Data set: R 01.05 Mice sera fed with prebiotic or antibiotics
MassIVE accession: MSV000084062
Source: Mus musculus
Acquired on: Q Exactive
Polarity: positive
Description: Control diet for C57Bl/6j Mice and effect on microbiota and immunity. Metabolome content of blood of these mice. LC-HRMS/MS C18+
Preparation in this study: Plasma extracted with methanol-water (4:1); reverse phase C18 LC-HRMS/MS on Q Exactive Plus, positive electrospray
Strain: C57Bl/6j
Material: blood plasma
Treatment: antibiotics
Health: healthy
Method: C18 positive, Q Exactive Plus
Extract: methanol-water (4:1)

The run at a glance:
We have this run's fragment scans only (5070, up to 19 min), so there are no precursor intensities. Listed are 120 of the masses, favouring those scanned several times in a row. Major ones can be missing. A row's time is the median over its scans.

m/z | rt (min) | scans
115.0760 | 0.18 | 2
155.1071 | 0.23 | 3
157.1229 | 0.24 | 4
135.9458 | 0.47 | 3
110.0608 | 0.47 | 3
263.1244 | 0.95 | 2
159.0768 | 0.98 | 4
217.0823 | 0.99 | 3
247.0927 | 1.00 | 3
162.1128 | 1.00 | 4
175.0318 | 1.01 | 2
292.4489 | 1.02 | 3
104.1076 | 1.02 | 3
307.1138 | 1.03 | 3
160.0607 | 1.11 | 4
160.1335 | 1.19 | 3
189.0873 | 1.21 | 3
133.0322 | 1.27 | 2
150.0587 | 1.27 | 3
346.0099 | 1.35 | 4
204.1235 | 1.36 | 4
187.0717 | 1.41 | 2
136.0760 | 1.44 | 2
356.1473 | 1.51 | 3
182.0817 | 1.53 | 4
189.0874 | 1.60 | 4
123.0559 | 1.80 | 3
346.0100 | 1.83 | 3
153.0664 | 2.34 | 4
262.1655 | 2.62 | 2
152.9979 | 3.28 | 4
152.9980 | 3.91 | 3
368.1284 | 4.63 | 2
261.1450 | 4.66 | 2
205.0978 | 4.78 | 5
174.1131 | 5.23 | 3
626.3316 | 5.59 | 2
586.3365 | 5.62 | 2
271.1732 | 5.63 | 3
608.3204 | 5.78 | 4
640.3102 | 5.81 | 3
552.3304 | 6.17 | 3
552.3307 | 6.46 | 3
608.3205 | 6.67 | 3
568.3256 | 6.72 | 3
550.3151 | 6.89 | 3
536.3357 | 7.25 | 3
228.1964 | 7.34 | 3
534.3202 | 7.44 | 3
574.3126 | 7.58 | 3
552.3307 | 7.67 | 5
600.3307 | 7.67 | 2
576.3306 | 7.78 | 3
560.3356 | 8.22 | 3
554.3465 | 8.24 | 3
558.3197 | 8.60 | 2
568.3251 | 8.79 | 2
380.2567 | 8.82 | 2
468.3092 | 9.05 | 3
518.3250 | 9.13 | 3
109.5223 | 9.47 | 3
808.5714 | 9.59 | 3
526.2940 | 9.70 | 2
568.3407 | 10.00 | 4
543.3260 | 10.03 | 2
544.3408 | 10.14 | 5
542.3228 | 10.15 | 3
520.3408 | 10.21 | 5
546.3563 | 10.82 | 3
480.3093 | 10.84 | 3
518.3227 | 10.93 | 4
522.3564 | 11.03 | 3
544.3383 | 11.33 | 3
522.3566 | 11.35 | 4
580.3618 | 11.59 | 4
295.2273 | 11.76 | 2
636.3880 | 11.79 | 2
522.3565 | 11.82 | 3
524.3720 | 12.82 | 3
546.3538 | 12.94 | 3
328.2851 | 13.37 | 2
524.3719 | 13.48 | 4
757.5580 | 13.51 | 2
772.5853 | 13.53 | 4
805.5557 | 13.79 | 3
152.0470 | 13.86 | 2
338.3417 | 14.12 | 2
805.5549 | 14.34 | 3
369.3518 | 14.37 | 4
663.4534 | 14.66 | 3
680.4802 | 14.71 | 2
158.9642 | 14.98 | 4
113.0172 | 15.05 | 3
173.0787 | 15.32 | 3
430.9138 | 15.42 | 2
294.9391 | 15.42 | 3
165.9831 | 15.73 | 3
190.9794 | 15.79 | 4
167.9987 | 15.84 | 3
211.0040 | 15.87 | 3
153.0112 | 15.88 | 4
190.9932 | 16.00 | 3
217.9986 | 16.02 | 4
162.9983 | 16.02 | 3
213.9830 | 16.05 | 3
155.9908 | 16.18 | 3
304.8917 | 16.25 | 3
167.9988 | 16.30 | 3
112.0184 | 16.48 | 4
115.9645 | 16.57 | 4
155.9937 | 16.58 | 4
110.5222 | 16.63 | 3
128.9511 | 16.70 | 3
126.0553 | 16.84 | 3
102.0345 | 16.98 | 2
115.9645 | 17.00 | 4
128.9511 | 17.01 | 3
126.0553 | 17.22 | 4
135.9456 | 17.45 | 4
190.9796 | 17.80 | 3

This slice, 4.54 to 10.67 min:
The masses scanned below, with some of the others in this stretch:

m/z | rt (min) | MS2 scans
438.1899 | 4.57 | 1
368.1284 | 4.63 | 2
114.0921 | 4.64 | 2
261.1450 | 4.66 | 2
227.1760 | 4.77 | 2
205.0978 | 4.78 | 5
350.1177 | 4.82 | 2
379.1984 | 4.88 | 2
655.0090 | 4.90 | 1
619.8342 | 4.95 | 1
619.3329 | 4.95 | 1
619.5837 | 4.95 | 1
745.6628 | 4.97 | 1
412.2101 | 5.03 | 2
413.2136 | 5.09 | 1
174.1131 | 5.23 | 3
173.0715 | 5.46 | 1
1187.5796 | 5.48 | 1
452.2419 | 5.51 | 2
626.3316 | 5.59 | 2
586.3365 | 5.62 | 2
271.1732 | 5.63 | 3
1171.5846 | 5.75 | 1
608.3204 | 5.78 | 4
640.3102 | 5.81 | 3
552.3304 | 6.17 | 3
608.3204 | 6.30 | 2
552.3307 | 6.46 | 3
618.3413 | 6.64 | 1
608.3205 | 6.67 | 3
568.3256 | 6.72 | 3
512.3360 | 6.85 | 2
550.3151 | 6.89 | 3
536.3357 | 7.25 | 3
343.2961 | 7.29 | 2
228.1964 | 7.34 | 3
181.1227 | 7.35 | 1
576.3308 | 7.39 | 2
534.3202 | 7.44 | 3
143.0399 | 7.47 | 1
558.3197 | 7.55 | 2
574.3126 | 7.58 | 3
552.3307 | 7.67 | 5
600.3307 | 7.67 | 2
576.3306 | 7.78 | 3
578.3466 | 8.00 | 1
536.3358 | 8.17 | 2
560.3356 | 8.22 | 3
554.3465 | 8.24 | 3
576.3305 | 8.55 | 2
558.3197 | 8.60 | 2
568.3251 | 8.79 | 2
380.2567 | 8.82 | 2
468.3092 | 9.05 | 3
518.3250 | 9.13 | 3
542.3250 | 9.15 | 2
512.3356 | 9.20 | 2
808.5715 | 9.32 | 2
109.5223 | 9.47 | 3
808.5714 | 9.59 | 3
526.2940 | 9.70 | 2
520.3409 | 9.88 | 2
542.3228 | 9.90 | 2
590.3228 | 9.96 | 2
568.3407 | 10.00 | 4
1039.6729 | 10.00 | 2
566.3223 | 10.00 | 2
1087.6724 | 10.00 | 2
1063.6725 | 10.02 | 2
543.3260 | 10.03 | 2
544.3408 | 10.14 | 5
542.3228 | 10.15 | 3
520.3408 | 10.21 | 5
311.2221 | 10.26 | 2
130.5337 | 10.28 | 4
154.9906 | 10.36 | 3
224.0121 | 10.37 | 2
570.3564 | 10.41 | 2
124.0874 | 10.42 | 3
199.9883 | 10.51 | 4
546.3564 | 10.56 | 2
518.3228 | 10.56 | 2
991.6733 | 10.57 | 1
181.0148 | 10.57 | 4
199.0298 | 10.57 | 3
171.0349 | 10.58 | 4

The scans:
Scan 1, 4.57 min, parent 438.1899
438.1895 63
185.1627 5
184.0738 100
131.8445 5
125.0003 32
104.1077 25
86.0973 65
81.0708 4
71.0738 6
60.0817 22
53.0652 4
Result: Small ions: 104.1077 C5H14NO+, 86.0973 C5H12N+, 60.0817 C3H10N+. Ranked ion formulas (unconfirmed): C18H33NO9P+ 0.31; C23H29NNaO6+ 0.19.

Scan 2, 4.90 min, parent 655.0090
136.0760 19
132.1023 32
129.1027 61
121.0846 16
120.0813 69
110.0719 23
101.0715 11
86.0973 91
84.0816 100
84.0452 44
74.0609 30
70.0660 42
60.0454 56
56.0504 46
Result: Small ions: 120.0813 C8H10N+, 110.0719 C5H8N3+, 101.0715 C4H9N2O+, 86.0973 C5H12N+, 84.0816 C5H10N+, 84.0452 C4H6NO+, 74.0609 C3H8NO+, 70.0660 C4H8N+, 60.0454 C2H6NO+, 56.0504 C3H6N+.

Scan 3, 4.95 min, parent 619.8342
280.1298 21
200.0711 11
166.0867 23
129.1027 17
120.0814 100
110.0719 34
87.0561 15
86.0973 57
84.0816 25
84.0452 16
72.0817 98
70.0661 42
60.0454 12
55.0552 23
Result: Small ions: 120.0814 C8H10N+, 110.0719 C5H8N3+, 87.0561 C3H7N2O+, 86.0973 C5H12N+, 84.0816 C5H10N+, 84.0452 C4H6NO+, 72.0817 C4H10N+, 70.0661 C4H8N+, 60.0454 C2H6NO+, 55.0552 C4H7+.

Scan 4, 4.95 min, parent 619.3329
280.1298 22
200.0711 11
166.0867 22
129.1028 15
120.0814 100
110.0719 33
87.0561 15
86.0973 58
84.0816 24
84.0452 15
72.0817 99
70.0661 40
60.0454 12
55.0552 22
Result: Small ions: 120.0814 C8H10N+, 110.0719 C5H8N3+, 87.0561 C3H7N2O+, 86.0973 C5H12N+, 84.0816 C5H10N+, 84.0452 C4H6NO+, 72.0817 C4H10N+, 70.0661 C4H8N+, 60.0454 C2H6NO+, 55.0552 C4H7+.

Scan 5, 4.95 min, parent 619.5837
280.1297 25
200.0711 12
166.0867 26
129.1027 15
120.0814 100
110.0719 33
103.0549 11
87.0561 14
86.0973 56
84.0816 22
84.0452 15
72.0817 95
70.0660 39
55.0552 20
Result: Small ions: 120.0814 C8H10N+, 110.0719 C5H8N3+, 103.0549 C8H7+, 87.0561 C3H7N2O+, 86.0973 C5H12N+, 84.0816 C5H10N+, 84.0452 C4H6NO+, 72.0817 C4H10N+, 70.0660 C4H8N+, 55.0552 C4H7+.

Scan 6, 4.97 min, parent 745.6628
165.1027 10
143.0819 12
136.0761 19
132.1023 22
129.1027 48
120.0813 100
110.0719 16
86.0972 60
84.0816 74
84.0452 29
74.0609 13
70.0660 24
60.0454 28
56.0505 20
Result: Small ions: 143.0819 C6H11N2O2+, 120.0813 C8H10N+, 110.0719 C5H8N3+, 86.0972 C5H12N+, 84.0816 C5H10N+, 84.0452 C4H6NO+, 74.0609 C3H8NO+, 70.0660 C4H8N+, 60.0454 C2H6NO+, 56.0505 C3H6N+. Ranked ion formulas (unconfirmed): C50H85N2O2+ 0.23.

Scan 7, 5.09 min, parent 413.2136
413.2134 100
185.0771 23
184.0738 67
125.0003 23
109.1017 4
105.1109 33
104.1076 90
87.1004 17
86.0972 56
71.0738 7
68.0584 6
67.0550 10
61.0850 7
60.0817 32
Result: Tentatively the lipid LPC 9:1;O (C17H34NO8P, [M+H]+). The selected precursor is its M+1 isotope peak. Confidence 0.70.

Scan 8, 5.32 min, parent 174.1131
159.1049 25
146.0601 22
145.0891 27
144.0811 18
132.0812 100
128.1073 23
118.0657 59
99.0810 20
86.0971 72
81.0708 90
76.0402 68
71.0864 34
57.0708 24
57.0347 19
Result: Ion C8H16NO3+, likely [M+H]+ of C8H15NO3; structure open. Confidence 0.97. Likely class: Carboxylic acids and derivatives.
Annotated peaks:
- 57.0347 C3H5O+ (loss of C5H11NO2)
- 57.0708 C4H9+ (loss of C4H7NO3)
- 71.0864 C5H11+ (loss of C3H5NO3)
- 76.0402 C2H6NO2+ (loss of C6H10O)
- 81.0708 C6H9+ (loss of C2H7NO3)
- 86.0971 C5H12N+ (loss of C3H4O3)
- 99.0810 C6H11O+ (loss of C2H5NO2)
- 128.1073 C7H14NO+ (loss of CH2O2)

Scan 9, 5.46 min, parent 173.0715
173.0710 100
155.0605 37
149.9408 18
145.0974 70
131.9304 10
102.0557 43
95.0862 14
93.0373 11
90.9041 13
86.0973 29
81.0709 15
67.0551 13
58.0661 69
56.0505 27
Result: Precursor loses H2O to 155.0605. Small ions: 95.0862 C7H11+, 81.0709 C6H9+, 67.0551 C5H7+.

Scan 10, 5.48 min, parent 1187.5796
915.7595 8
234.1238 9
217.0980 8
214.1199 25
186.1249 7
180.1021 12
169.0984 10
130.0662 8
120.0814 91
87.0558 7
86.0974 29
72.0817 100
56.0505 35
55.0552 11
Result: Small ions: 169.0984 C8H13N2O2+, 130.0662 C9H8N+, 120.0814 C8H10N+, 87.0558 C3H7N2O+, 86.0974 C5H12N+, 72.0817 C4H10N+, 56.0505 C3H6N+, 55.0552 C4H7+.

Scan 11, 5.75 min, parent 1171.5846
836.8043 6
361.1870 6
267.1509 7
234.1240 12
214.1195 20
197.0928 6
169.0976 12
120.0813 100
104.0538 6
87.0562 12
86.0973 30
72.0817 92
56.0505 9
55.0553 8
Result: Small ions: 120.0813 C8H10N+, 87.0562 C3H7N2O+, 86.0973 C5H12N+, 72.0817 C4H10N+, 56.0505 C3H6N+, 55.0553 C4H7+.

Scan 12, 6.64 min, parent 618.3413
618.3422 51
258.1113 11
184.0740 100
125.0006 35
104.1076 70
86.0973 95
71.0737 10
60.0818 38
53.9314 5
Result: Ion C30H53NO10P+, likely [M+H]+ of C30H52NO10P; structure open. Confidence 0.75. Likely class: Glycerophospholipids.
Annotated peaks:
- 60.0818 C3H10N+
- 86.0973 C5H12N+
- 104.1076 C5H14NO+
- 125.0006 C2H6O4P+
- 184.0740 C5H15NO4P+
- 258.1113 C8H21NO6P+
- 618.3422 precursor

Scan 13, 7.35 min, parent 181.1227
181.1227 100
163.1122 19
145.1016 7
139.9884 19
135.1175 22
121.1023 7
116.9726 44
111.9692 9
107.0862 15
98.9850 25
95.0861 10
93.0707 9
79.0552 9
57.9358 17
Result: Ion formula C11H17O2+; adduct and structure open. Possibly formed in the source.

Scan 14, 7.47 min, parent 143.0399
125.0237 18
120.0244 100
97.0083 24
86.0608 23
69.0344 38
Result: Small ions: 69.0344 C4H5O+.

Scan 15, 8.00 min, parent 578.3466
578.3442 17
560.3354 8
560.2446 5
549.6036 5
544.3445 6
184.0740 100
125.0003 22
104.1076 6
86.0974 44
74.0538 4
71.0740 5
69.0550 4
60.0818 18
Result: Probably PC 20:2;O, C28H52NO9P, as [M+H]+. Confidence 0.76.
Annotated peaks:
- 60.0818 C3H10N+
- 86.0974 C5H12N+
- 104.1076 C5H14NO+
- 125.0003 C2H6O4P+
- 184.0740 C5H15NO4P+
- 560.3354 C28H51NO8P+ (loss of H2O)
- 578.3442 precursor

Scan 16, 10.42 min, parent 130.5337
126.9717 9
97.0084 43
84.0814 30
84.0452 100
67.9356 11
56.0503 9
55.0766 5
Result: No annotation.

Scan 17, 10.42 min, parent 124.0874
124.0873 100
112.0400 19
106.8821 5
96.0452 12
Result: Ion formula probably C6H10N3+. This scan alone may not settle the call.

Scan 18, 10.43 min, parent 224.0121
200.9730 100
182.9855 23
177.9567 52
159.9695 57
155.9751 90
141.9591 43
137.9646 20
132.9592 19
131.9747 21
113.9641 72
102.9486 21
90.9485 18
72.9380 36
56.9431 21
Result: Reads as inorganic or metal-containing ion. Confidence 0.80.

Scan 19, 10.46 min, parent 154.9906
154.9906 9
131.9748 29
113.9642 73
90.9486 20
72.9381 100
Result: Reads as inorganic or metal-containing ion. Confidence 0.80.

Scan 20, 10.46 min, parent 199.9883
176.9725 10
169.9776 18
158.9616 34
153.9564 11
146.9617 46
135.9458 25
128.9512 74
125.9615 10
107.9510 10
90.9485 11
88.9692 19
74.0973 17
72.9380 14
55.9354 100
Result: Reads as inorganic or metal-containing ion. Confidence 0.80.

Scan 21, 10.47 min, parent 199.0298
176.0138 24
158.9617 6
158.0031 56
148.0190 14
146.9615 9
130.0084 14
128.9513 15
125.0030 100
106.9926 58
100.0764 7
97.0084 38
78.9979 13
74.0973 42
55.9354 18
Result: Not annotated.

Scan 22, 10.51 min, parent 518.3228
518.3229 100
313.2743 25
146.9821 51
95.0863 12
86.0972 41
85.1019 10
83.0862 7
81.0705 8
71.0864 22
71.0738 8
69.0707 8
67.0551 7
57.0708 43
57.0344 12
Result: Probably LPC 16:0, C24H50NO7P, as [M+Na]+. Confidence 0.72.
Annotated peaks:
- 57.0344 C3H5O+
- 57.0708 C4H9+
- 67.0551 C5H7+
- 69.0707 C5H9+
- 71.0864 C5H11+
- 81.0705 C6H9+
- 83.0862 C6H11+
- 85.1019 C6H13+
- 86.0972 C5H12N+
- 95.0863 C7H11+
- 146.9821 C2H5NaO4P+
- 313.2743 C19H37O3+
- 518.3229 precursor

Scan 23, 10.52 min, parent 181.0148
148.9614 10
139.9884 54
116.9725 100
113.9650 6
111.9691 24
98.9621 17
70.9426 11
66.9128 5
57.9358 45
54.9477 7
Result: Reads as inorganic or metal-containing ion. Confidence 0.80.

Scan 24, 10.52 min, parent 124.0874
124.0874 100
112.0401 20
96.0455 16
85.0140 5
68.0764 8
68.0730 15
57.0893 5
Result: Ion formula probably C6H10N3+. This scan alone may not settle the call.

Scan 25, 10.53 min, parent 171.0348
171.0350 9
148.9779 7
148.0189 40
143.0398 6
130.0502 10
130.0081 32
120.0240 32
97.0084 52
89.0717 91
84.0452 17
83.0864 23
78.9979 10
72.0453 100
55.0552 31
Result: Small ions: 84.0452 C4H6NO+, 55.0552 C4H7+.

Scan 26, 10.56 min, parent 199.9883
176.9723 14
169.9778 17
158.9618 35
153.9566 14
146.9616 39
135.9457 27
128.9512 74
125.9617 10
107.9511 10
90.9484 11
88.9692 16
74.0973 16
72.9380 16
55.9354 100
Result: Reads as inorganic or metal-containing ion. Confidence 0.80.

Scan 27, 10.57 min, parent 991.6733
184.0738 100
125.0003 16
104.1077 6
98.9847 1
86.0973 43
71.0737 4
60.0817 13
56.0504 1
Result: Comes out with scan 22, and the two masses fit one molecule, C24H50NO7P, as [M+Na]+ there and [2M+H]+ here. That would make the ion C48H101N2O14P2+.
Annotated peaks:
- 60.0817 C3H10N+
- 86.0973 C5H12N+
- 104.1077 C5H14NO+
- 125.0003 C2H6O4P+
- 184.0738 C5H15NO4P+

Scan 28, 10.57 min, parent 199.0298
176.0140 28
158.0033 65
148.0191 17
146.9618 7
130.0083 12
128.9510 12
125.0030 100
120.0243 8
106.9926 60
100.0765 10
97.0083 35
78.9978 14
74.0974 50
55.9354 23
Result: No annotation.

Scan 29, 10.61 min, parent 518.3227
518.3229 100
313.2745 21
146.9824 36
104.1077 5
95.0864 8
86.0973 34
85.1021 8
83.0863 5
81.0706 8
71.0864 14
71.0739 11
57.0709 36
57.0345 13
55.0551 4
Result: Probably PC O-16:0, C24H50NO7P, as [M+Na]+. Confidence 0.86.
Annotated peaks:
- 55.0551 C4H7+
- 57.0345 C3H5O+
- 57.0709 C4H9+
- 71.0864 C5H11+
- 81.0706 C6H9+
- 83.0863 C6H11+
- 85.1021 C6H13+
- 86.0973 C5H12N+
- 95.0864 C7H11+
- 104.1077 C5H14NO+
- 146.9824 C2H5NaO4P+
- 313.2745 C19H37O3+
- 518.3229 precursor

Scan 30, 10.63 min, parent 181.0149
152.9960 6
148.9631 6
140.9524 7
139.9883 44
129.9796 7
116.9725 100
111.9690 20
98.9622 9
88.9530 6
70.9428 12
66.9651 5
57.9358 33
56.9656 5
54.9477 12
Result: Reads as inorganic or metal-containing ion. Confidence 0.80.

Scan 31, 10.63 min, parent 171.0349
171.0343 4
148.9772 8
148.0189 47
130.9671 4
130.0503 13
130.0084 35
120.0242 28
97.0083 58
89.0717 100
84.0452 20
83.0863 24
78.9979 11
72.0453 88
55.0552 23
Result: Small ions: 84.0452 C4H6NO+, 55.0552 C4H7+.

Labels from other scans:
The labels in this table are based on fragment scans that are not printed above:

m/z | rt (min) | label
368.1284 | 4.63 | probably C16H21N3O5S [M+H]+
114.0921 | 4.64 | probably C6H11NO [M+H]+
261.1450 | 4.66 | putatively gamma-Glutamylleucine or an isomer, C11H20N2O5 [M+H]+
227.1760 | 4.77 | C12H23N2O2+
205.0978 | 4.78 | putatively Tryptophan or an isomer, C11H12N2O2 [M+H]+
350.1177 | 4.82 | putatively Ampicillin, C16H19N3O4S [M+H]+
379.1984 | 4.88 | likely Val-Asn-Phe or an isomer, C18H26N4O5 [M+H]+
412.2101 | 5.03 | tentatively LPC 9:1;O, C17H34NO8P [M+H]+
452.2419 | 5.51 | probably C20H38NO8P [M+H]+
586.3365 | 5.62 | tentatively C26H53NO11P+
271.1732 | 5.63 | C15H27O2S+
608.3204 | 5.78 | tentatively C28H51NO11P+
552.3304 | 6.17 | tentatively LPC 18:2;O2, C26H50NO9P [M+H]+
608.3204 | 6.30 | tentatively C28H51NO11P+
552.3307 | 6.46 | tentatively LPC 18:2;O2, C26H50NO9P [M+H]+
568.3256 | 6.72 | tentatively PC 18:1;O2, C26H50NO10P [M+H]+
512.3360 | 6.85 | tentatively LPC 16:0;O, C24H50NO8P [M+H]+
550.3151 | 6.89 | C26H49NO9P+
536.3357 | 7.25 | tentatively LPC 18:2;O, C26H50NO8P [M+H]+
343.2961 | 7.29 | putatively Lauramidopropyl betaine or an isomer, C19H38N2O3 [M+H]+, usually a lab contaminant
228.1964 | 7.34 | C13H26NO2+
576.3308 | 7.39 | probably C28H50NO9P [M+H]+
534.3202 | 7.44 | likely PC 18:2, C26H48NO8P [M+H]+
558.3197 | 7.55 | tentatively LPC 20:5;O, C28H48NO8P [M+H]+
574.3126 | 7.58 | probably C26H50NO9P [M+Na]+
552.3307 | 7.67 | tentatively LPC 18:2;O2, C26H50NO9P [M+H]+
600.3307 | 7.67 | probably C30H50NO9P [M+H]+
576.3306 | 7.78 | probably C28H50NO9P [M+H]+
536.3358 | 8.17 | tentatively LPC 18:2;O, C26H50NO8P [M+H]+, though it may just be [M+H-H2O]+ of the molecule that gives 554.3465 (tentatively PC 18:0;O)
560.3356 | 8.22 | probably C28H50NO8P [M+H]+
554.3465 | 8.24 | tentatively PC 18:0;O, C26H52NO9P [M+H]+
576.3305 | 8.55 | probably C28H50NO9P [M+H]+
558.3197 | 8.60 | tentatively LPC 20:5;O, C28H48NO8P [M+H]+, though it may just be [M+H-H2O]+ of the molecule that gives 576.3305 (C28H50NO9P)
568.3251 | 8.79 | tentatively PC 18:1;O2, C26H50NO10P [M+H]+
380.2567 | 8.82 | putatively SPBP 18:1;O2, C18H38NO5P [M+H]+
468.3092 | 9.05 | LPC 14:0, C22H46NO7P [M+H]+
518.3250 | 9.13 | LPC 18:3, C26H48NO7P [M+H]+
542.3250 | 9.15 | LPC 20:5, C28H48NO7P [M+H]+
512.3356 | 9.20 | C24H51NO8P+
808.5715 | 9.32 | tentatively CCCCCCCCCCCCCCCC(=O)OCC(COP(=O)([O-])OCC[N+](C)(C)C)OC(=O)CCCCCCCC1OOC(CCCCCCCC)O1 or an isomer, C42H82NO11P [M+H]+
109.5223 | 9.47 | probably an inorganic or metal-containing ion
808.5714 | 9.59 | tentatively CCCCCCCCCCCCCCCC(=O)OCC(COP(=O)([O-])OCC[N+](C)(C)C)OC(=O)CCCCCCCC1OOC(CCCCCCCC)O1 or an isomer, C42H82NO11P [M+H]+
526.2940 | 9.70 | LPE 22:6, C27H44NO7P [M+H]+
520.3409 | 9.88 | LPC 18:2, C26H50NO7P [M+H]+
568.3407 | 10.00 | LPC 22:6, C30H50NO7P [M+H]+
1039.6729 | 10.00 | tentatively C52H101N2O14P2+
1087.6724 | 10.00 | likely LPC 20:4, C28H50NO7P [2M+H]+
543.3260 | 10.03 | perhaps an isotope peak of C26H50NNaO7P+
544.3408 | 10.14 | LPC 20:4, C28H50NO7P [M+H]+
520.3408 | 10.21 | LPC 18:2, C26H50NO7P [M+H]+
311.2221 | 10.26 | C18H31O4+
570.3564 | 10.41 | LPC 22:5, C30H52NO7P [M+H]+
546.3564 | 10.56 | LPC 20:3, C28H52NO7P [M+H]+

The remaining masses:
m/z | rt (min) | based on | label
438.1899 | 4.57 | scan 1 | no label
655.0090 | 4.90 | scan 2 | no label
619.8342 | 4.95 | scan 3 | no label
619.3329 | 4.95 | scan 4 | no label
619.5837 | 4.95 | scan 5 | no label
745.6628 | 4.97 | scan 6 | no label
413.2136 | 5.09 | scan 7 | perhaps an isotope peak of C17H35NO8P+
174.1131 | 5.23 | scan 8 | probably C8H15NO3 [M+H]+
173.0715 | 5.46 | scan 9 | no label
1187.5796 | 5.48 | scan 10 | no label
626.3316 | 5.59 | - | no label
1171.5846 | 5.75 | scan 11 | no label
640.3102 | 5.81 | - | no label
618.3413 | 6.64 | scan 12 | probably C30H52NO10P [M+H]+
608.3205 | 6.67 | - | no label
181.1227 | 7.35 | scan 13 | probably C11H17O2+
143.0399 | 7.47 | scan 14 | no label
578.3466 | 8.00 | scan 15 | likely PC 20:2;O, C28H52NO9P [M+H]+
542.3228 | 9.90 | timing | probably [M+Na]+ of the molecule that gives 520.3409 (LPC 18:2)
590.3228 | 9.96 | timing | probably [M+Na]+ of the molecule that gives 568.3407 (LPC 22:6)
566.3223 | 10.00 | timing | probably [M+Na]+ of the molecule that gives 1087.6724 (likely LPC 20:4)
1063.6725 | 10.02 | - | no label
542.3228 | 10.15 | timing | probably [M+Na]+ of the molecule that gives 520.3408 (LPC 18:2)
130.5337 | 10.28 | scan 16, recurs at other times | no label (perhaps background, or a peak's tail)
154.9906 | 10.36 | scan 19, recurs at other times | probably an inorganic or metal-containing ion (perhaps background, or a peak's tail)
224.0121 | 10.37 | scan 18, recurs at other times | probably an inorganic or metal-containing ion (perhaps background, or a peak's tail)
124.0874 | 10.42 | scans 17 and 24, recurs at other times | tentatively C6H10N3+ (perhaps background, or a peak's tail)
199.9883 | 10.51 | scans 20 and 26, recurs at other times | probably an inorganic or metal-containing ion (perhaps background, or a peak's tail)
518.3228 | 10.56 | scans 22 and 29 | likely LPC 16:0, C24H50NO7P [M+Na]+
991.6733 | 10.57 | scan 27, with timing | probably [2M+H]+ of the molecule that gives 518.3228 (likely LPC 16:0)
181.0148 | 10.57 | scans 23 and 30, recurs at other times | probably an inorganic or metal-containing ion (perhaps background, or a peak's tail)
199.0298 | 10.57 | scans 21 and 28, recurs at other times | no label (perhaps background, or a peak's tail)
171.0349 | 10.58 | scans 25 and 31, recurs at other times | no label (perhaps background, or a peak's tail)

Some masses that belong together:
- At 9.88 min, 2 masses probably come from one molecule, LPC 18:2 (C26H50NO7P): 520.3409 [M+H]+ and 542.3228 [M+Na]+.
- At 10.00 min, 2 masses probably come from one molecule, LPC 22:6 (C30H50NO7P): 568.3407 [M+H]+ and 590.3228 [M+Na]+.
- At 10.00 min, 2 masses probably come from one molecule, likely LPC 20:4 (C28H50NO7P): 1087.6724 [2M+H]+ and 566.3223 [M+Na]+.
- At 10.21 min, 2 masses probably come from one molecule, LPC 18:2 (C26H50NO7P): 520.3408 [M+H]+ and 542.3228 [M+Na]+.
- At 10.56 min, 2 masses probably come from one molecule, likely LPC 16:0 (C24H50NO7P): 518.3228 [M+Na]+ and 991.6733 [2M+H]+.